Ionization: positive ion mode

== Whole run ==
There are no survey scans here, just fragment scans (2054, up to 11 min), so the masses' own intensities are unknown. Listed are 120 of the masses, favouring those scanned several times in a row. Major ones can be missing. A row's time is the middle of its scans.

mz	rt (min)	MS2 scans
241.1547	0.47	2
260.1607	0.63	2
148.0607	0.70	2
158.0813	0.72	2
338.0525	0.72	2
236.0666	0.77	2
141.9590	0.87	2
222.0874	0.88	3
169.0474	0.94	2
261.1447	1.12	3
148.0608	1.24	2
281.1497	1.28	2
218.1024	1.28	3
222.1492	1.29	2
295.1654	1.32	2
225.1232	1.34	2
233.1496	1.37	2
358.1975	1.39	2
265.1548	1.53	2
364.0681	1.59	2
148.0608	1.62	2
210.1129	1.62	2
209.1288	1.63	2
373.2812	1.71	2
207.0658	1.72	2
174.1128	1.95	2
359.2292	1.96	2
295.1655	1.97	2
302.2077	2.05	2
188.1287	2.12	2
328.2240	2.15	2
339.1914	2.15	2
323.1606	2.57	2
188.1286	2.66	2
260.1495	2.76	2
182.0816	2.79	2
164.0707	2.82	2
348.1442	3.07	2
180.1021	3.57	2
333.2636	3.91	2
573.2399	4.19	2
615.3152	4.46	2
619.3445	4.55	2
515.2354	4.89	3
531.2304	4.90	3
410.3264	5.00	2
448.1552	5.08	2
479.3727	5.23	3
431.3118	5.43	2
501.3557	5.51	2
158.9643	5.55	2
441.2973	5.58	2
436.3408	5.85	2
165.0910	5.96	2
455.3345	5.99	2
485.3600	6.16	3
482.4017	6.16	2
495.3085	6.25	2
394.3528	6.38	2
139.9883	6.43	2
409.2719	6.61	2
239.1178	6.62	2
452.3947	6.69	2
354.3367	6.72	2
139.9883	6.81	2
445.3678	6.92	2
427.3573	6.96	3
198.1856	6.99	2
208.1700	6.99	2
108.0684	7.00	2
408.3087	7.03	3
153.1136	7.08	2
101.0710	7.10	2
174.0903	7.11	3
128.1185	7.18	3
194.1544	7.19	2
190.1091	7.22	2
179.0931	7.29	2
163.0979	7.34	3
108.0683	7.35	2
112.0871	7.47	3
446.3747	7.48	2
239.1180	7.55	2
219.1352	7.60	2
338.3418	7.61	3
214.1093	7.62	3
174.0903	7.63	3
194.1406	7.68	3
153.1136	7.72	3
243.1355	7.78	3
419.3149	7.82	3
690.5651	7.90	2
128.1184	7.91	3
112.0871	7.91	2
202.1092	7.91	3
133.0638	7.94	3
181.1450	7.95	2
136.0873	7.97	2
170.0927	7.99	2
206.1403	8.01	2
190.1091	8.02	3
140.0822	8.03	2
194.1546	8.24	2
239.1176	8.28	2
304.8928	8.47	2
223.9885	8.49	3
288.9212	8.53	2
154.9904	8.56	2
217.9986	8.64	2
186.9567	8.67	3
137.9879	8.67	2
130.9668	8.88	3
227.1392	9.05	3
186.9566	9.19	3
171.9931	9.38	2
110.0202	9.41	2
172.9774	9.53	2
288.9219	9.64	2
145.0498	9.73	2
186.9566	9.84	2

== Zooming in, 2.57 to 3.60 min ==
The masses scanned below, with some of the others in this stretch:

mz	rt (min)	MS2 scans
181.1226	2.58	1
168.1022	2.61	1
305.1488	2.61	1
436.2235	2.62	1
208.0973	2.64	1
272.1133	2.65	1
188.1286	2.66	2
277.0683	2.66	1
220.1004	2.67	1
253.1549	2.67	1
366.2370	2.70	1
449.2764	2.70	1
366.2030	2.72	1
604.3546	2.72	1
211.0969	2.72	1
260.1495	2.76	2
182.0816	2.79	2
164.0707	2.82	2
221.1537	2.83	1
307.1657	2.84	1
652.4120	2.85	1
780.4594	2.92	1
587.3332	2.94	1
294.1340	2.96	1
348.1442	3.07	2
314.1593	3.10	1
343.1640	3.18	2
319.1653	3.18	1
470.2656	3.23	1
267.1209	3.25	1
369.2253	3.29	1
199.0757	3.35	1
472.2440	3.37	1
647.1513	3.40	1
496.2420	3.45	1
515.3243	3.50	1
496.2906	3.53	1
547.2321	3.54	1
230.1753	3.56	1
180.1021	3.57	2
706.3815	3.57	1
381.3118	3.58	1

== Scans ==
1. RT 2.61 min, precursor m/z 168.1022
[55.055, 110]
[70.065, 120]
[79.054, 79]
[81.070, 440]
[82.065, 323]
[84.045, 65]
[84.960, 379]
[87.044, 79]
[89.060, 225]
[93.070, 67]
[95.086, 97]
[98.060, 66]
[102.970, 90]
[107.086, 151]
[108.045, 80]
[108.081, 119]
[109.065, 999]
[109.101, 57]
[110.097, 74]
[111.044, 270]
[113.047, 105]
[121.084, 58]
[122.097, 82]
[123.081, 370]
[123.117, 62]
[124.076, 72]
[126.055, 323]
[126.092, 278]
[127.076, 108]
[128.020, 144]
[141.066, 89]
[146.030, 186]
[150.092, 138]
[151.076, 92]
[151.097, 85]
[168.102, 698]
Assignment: Ion C9H14NO2+, likely [M+H]+ of C9H13NO2; structure open. (p = 0.72).
Possible structures for C9H13NO2 [M+H]+ (probability): 24% Azaspirodecanedione, O=C1CC2(CCCC2)CC(=O)N1; 76% none of these
Peak formulas, by exact mass: 168.102 = C9H14NO2+ (precursor); 151.076 = C9H11O2+ (loss of NH3); 150.092 = C9H12NO+ (loss of H2O); 127.076 = C7H11O2+ (loss of C2H3N); 126.092 = C7H12NO+ (loss of C2H2O); 126.055 = C6H8NO2+ (loss of C3H6); 124.076 = C7H10NO+ (loss of C2H4O); 123.081 = C8H11O+ (loss of CH3NO); 122.097 = C8H12N+ (loss of CH2O2); 111.044 = C6H7O2+ (loss of C3H7N); 110.097 = C7H12N+ (loss of C2H2O2); 109.101 = C8H13+ (loss of CHNO2); 109.065 = C7H9O+ (loss of C2H5NO); 108.081 = C7H10N+ (loss of C2H4O2); 108.045 = C6H6NO+ (loss of C3H8O); 107.086 = C8H11+ (loss of CH3NO2); 98.060 = C5H8NO+ (loss of C4H6O); 95.086 = C7H11+ (loss of C2H3NO2); 93.070 = C7H9+ (loss of C2H5NO2); 87.044 = C4H7O2+ (loss of C5H7N); 84.045 = C4H6NO+ (loss of C5H8O); 82.065 = C5H8N+ (loss of C4H6O2); 81.070 = C6H9+ (loss of C3H5NO2); 79.054 = C6H7+ (loss of C3H7NO2); 70.065 = C4H8N+ (loss of C5H6O2); 55.055 = C4H7+

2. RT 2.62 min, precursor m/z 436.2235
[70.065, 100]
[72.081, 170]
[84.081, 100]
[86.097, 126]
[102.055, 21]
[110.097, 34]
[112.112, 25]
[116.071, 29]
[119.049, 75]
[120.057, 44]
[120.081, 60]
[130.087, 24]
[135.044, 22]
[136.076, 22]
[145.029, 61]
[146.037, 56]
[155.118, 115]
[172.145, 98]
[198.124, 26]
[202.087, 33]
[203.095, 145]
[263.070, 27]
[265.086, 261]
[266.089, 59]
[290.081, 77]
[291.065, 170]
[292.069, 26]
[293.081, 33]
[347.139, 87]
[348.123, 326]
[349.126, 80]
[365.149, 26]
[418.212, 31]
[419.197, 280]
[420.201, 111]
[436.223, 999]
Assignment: Ion C25H30N3O4+, likely [M+H]+ of C25H29N3O4; structure open. (p = 0.94).
Possible structures for C25H29N3O4 [M+H]+ (probability): 19% Cadabicine, O=C1C=Cc2ccc(O)c(c2)Oc2ccc(cc2)C=CC(=O)NCCCNCCCCN1; 6% O=C1C=Cc2ccc(cc2)Oc2cc(ccc2O)C=CC(=O)NCCCNCCCCN1 (in silico); 75% none of these
Peak formulas, by exact mass: 436.223 = C25H30N3O4+ (precursor); 419.197 = C25H27N2O4+ (loss of NH3); 418.212 = C25H28N3O3+ (loss of H2O); 365.149 = C21H21N2O4+ (loss of C4H9N); 348.123 = C21H18NO4+ (loss of C4H12N2); 347.139 = C21H19N2O3+ (loss of C4H11NO); 293.081 = C18H13O4+; 291.065 = C18H11O4+; 290.081 = C18H12NO3+; 265.086 = C17H13O3+; 263.070 = C17H11O3+; 203.095 = C12H13NO2+•; 202.087 = C12H12NO2+; 198.124 = C9H16N3O2+; 172.145 = C8H18N3O+; 155.118 = C8H15N2O+; 146.037 = C9H6O2+•; 145.029 = C9H5O2+; 136.076 = C8H10NO+; 135.044 = C8H7O2+; 130.087 = C6H12NO2+; 120.081 = C8H10N+; 120.057 = C8H8O+•; 119.049 = C8H7O+; 116.071 = C5H10NO2+; 112.112 = C7H14N+; 110.097 = C7H12N+; 102.055 = C4H8NO2+; 86.097 = C5H12N+; 84.081 = C5H10N+; 72.081 = C4H10N+; 70.065 = C4H8N+

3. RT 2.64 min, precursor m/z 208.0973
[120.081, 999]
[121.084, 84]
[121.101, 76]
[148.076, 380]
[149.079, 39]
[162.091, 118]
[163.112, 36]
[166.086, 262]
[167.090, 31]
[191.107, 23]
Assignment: Formula C11H13NO3, ion [M+H]+. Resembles N-acetylphenylalanine (CC(=O)NC(Cc1ccccc1)C(=O)O) but not peak for peak; possibly an isomer. Belongs to Organic acids and derivatives > Carboxylic acids and derivatives.
Peak formulas, by exact mass: 166.086 = C9H12NO2+ (loss of C2H2O); 162.091 = C10H12NO+ (loss of CH2O2); 120.081 = C8H10N+ (loss of C3H4O3)

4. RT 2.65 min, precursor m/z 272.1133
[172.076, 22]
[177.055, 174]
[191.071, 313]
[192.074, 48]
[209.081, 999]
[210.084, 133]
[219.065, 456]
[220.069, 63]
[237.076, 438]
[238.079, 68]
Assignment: The ion is C12H18NO6+. (p = 1.00). Likely class: Phenylpropanoic acids.
Peak formulas, by exact mass: 237.076 = C12H13O5+ (loss of H2O + NH3); 219.065 = C12H11O4+ (loss of 2 H2O + NH3); 209.081 = C11H13O4+ (loss of CH5NO2); 191.071 = C11H11O3+; 177.055 = C10H9O3+

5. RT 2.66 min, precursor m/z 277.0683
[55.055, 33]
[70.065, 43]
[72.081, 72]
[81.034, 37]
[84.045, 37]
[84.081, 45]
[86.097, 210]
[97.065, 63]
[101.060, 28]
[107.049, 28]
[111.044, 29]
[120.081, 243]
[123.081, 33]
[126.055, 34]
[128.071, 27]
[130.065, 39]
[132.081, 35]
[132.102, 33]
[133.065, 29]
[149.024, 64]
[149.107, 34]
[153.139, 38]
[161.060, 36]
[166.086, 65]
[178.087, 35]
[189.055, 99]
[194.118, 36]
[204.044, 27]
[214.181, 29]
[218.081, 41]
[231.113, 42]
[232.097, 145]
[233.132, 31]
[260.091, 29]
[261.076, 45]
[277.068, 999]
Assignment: Low-mass fragments fit 132.102 C6H14NO2+, 130.065 C9H8N+, 128.071 C6H10NO2+, 126.055 C6H8NO2+, 123.081 C8H11O+, 111.044 C6H7O2+, 107.049 C7H7O+, 101.060 C5H9O2+, 97.065 C6H9O+, 86.097 C5H12N+, 84.081 C5H10N+, 84.045 C4H6NO+, 81.034 C5H5O+, 72.081 C4H10N+, 70.065 C4H8N+, 55.055 C4H7+.

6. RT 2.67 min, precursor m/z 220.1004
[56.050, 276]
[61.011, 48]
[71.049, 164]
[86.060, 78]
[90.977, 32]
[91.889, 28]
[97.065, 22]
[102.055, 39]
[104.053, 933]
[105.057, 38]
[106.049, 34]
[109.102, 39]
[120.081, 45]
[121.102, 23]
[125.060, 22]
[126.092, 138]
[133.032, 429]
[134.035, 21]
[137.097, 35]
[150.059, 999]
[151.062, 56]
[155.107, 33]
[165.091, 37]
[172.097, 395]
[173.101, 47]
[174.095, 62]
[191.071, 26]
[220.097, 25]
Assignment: [M+H]+ of Met-C4:0 (C9H17NO3S); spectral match. C(CC(NC(=O)CCC)C(=O)O)SC.
Peak formulas, by exact mass: 174.095 = C8H16NOS+ (loss of CH2O2); 172.097 = C8H14NO3+ (loss of CH4S); 150.059 = C5H12NO2S+ from *NC(CCSC)C(=O)O; 133.032 = C5H9O2S+ from *C(CCSC)C(=O)O; 126.092 = C7H12NO+ (loss of C2H6O2S); 104.053 = C4H10NS+; 102.055 = C4H8NO2+; 71.049 = C4H7O+ from *C(=O)CCC; 61.011 = C2H5S+; 56.050 = C3H6N+

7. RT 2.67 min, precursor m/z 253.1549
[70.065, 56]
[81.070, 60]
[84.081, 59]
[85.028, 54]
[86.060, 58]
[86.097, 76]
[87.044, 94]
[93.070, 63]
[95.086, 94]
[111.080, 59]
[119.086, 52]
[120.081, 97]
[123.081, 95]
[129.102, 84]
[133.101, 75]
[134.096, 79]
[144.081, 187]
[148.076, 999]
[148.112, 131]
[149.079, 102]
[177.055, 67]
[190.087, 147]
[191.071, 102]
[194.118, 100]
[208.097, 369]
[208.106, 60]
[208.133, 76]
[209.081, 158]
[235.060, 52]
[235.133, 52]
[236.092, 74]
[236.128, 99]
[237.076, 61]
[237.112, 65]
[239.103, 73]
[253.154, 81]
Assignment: Best ion formula, uncertain: C13H21N2O3+. (p = 0.78).
Peak formulas, by exact mass: 253.154 = C13H21N2O3+ (precursor); 236.128 = C13H18NO3+ (loss of NH3); 208.133 = C12H18NO2+ (loss of CH3NO); 208.097 = C11H14NO3+ (loss of C2H7N); 194.118 = C11H16NO2+ (loss of C2H5NO); 190.087 = C11H12NO2+; 148.112 = C10H14N+; 148.076 = C9H10NO+; 144.081 = C10H10N+; 134.096 = C9H12N+; 133.101 = C10H13+; 129.102 = C6H13N2O+; 123.081 = C8H11O+; 120.081 = C8H10N+; 119.086 = C9H11+; 111.080 = C7H11O+; 95.086 = C7H11+; 93.070 = C7H9+; 87.044 = C4H7O2+; 86.097 = C5H12N+; 86.060 = C4H8NO+; 85.028 = C4H5O2+; 84.081 = C5H10N+; 81.070 = C6H9+; 70.065 = C4H8N+

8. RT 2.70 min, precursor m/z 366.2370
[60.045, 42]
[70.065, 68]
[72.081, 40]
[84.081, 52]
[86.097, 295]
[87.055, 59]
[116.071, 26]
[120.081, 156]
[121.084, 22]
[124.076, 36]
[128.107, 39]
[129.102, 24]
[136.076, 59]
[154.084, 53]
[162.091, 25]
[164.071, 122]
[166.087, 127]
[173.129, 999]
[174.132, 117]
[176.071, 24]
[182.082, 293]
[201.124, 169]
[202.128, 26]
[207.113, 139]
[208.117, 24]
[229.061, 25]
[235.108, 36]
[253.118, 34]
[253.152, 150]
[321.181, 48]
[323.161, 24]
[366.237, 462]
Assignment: Ion C17H33N3NaO4+, likely [M+Na]+ of C17H33N3O4; structure open. (p = 0.93).
Peak formulas, by exact mass: 366.237 = C17H33N3NaO4+ (precursor); 253.152 = C11H22N2NaO3+; 201.124 = C9H17N2O3+; 182.082 = C9H12NO3+; 173.129 = C8H17N2O2+; 166.087 = C9H12NO2+; 164.071 = C9H10NO2+; 154.084 = C6H13NNaO2+; 136.076 = C8H10NO+; 120.081 = C8H10N+; 87.055 = C3H7N2O+; 86.097 = C5H12N+; 84.081 = C5H10N+; 72.081 = C4H10N+; 70.065 = C4H8N+; 60.045 = C2H6NO+

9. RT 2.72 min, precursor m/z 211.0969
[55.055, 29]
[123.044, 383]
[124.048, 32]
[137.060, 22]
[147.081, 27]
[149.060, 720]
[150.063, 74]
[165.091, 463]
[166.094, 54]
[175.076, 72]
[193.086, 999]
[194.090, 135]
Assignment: Ion C11H15O4+, likely [M+H]+ of C11H14O4; structure open. (p = 1.00).
Possible structures for C11H14O4 [M+H]+ (probability): 42% O=C(O)CCCCc1cc(O)cc(O)c1; 8% 5-34DiHydroxyPhenylValeric acid, O=C(O)CCCCc1ccc(O)c(O)c1; 50% none of these
Peak formulas, by exact mass: 193.086 = C11H13O3+ (loss of H2O); 175.076 = C11H11O2+ (loss of 2 H2O); 165.091 = C10H13O2+ (loss of CH2O2); 149.060 = C9H9O2+ (loss of C2H6O2); 123.044 = C7H7O2+ (loss of C4H8O2)

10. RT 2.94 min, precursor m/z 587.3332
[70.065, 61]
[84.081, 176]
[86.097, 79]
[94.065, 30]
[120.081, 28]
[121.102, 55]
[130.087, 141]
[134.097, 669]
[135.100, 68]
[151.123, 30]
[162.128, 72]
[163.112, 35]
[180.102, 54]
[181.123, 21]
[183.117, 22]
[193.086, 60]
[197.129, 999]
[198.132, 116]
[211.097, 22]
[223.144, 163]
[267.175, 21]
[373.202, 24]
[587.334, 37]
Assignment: Formula candidates: C32H47N2O8+, score 0.64. Under C32H47N2O8+: fragment formulas: 223.144 C12H19N2O2+, 197.129 C10H17N2O2+, 193.086 C11H13O3+, 180.102 C10H14NO2+, 162.128 C11H16N+, 134.097 C9H12N+, 130.087 C6H12NO2+, 121.102 C9H13+, 86.097 C5H12N+, 84.081 C5H10N+, 70.065 C4H8N+.

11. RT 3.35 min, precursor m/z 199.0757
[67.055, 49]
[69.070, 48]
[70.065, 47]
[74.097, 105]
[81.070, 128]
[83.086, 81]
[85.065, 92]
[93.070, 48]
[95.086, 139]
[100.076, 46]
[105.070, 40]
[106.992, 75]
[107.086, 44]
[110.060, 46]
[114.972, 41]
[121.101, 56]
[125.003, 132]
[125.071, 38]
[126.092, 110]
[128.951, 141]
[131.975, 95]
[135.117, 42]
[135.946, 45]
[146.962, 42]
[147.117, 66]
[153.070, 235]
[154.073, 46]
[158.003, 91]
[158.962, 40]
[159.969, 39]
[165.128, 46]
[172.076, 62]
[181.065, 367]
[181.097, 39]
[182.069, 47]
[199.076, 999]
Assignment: Losses from the precursor: H2O to 181.065, CH2O2 to 153.070. Low-mass fragments fit 126.092 C7H12NO+, 125.071 C6H9N2O+, 121.101 C9H13+, 105.070 C8H9+, 93.070 C7H9+, 74.097 C4H12N+, 70.065 C4H8N+, 67.055 C5H7+.

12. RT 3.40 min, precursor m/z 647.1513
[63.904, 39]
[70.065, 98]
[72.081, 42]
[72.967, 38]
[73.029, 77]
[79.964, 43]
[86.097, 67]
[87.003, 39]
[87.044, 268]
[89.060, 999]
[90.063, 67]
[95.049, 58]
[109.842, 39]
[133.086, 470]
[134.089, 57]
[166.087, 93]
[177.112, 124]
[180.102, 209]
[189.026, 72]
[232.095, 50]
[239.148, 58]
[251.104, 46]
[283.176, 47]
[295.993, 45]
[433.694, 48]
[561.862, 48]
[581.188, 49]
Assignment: Low-mass fragments fit 166.087 C9H12NO2+, 133.086 C6H13O3+, 95.049 C6H7O+, 89.060 C4H9O2+, 87.044 C4H7O2+, 86.097 C5H12N+, 73.029 C3H5O2+, 70.065 C4H8N+.

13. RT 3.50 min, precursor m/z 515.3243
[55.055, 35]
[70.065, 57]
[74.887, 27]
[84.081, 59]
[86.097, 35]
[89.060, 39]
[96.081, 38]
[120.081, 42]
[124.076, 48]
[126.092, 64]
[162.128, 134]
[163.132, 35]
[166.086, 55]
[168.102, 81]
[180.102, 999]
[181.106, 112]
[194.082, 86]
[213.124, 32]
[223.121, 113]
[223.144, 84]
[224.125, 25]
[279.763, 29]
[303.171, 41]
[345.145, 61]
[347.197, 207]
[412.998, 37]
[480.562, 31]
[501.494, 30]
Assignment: Low-mass fragments fit 162.128 C11H16N+, 126.092 C7H12NO+, 84.081 C5H10N+, 70.065 C4H8N+.

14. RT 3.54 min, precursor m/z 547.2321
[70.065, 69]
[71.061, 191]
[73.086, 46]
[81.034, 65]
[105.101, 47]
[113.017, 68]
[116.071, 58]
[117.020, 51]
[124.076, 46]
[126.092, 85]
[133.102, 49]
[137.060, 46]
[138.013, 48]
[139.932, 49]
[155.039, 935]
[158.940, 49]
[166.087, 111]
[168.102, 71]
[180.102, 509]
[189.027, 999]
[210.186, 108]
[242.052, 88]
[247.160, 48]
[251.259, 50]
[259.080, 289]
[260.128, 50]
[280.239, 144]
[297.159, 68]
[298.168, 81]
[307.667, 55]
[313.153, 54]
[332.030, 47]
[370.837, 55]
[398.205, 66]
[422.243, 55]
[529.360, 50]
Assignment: Low-mass fragments fit 126.092 C7H12NO+, 116.071 C5H10NO2+, 81.034 C5H5O+, 71.061 C3H7N2+, 70.065 C4H8N+.

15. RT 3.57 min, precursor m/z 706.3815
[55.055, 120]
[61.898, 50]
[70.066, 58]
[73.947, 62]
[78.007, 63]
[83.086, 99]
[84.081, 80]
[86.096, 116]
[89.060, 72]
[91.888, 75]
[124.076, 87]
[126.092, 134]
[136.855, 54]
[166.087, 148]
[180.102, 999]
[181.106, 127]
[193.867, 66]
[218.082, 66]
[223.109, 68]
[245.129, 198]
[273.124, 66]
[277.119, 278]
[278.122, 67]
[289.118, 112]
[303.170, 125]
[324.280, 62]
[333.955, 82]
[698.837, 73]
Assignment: Low-mass fragments fit 166.087 C9H12NO2+, 126.092 C7H12NO+, 124.076 C7H10NO+, 89.060 C4H9O2+, 86.096 C5H12N+, 84.081 C5H10N+, 83.086 C6H11+, 70.066 C4H8N+, 55.055 C4H7+.

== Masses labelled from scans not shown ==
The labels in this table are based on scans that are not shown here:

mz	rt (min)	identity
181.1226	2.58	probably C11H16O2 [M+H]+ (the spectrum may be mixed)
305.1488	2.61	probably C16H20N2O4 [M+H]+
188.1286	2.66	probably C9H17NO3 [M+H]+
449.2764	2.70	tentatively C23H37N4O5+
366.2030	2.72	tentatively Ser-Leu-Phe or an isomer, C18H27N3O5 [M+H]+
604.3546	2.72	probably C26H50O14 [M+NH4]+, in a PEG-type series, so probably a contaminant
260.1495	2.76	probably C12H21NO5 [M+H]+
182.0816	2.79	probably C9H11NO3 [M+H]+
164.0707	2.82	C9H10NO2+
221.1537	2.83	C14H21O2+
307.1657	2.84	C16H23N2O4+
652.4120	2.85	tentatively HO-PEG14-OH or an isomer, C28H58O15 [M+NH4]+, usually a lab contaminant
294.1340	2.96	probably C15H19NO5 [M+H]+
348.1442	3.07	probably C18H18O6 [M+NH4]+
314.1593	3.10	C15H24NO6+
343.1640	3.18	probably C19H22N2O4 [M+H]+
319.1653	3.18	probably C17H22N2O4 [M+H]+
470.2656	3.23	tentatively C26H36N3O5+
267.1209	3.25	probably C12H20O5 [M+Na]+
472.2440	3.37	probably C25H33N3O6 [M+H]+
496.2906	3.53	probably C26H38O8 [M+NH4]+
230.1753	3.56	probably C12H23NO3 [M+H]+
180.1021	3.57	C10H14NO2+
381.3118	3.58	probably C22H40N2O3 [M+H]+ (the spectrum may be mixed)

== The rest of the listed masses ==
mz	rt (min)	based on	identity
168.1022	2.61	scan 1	probably C9H13NO2 [M+H]+
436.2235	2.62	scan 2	probably C25H29N3O4 [M+H]+
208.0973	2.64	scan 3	tentatively N-acetylphenylalanine or an isomer, C11H13NO3 [M+H]+
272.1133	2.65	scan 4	C12H18NO6+
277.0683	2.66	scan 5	unlabelled
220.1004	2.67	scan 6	putatively Met-C4:0, C9H17NO3S [M+H]+
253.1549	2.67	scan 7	tentatively C13H21N2O3+
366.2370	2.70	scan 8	probably C17H33N3O4 [M+Na]+
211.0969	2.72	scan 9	probably C11H14O4 [M+H]+
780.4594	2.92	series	probably an ethoxylated polymer, in a series with steps of C2H4O
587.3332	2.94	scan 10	unlabelled
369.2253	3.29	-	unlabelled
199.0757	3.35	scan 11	unlabelled
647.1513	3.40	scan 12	unlabelled
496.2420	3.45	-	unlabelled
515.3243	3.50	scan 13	unlabelled
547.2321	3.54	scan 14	unlabelled
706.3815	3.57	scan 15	unlabelled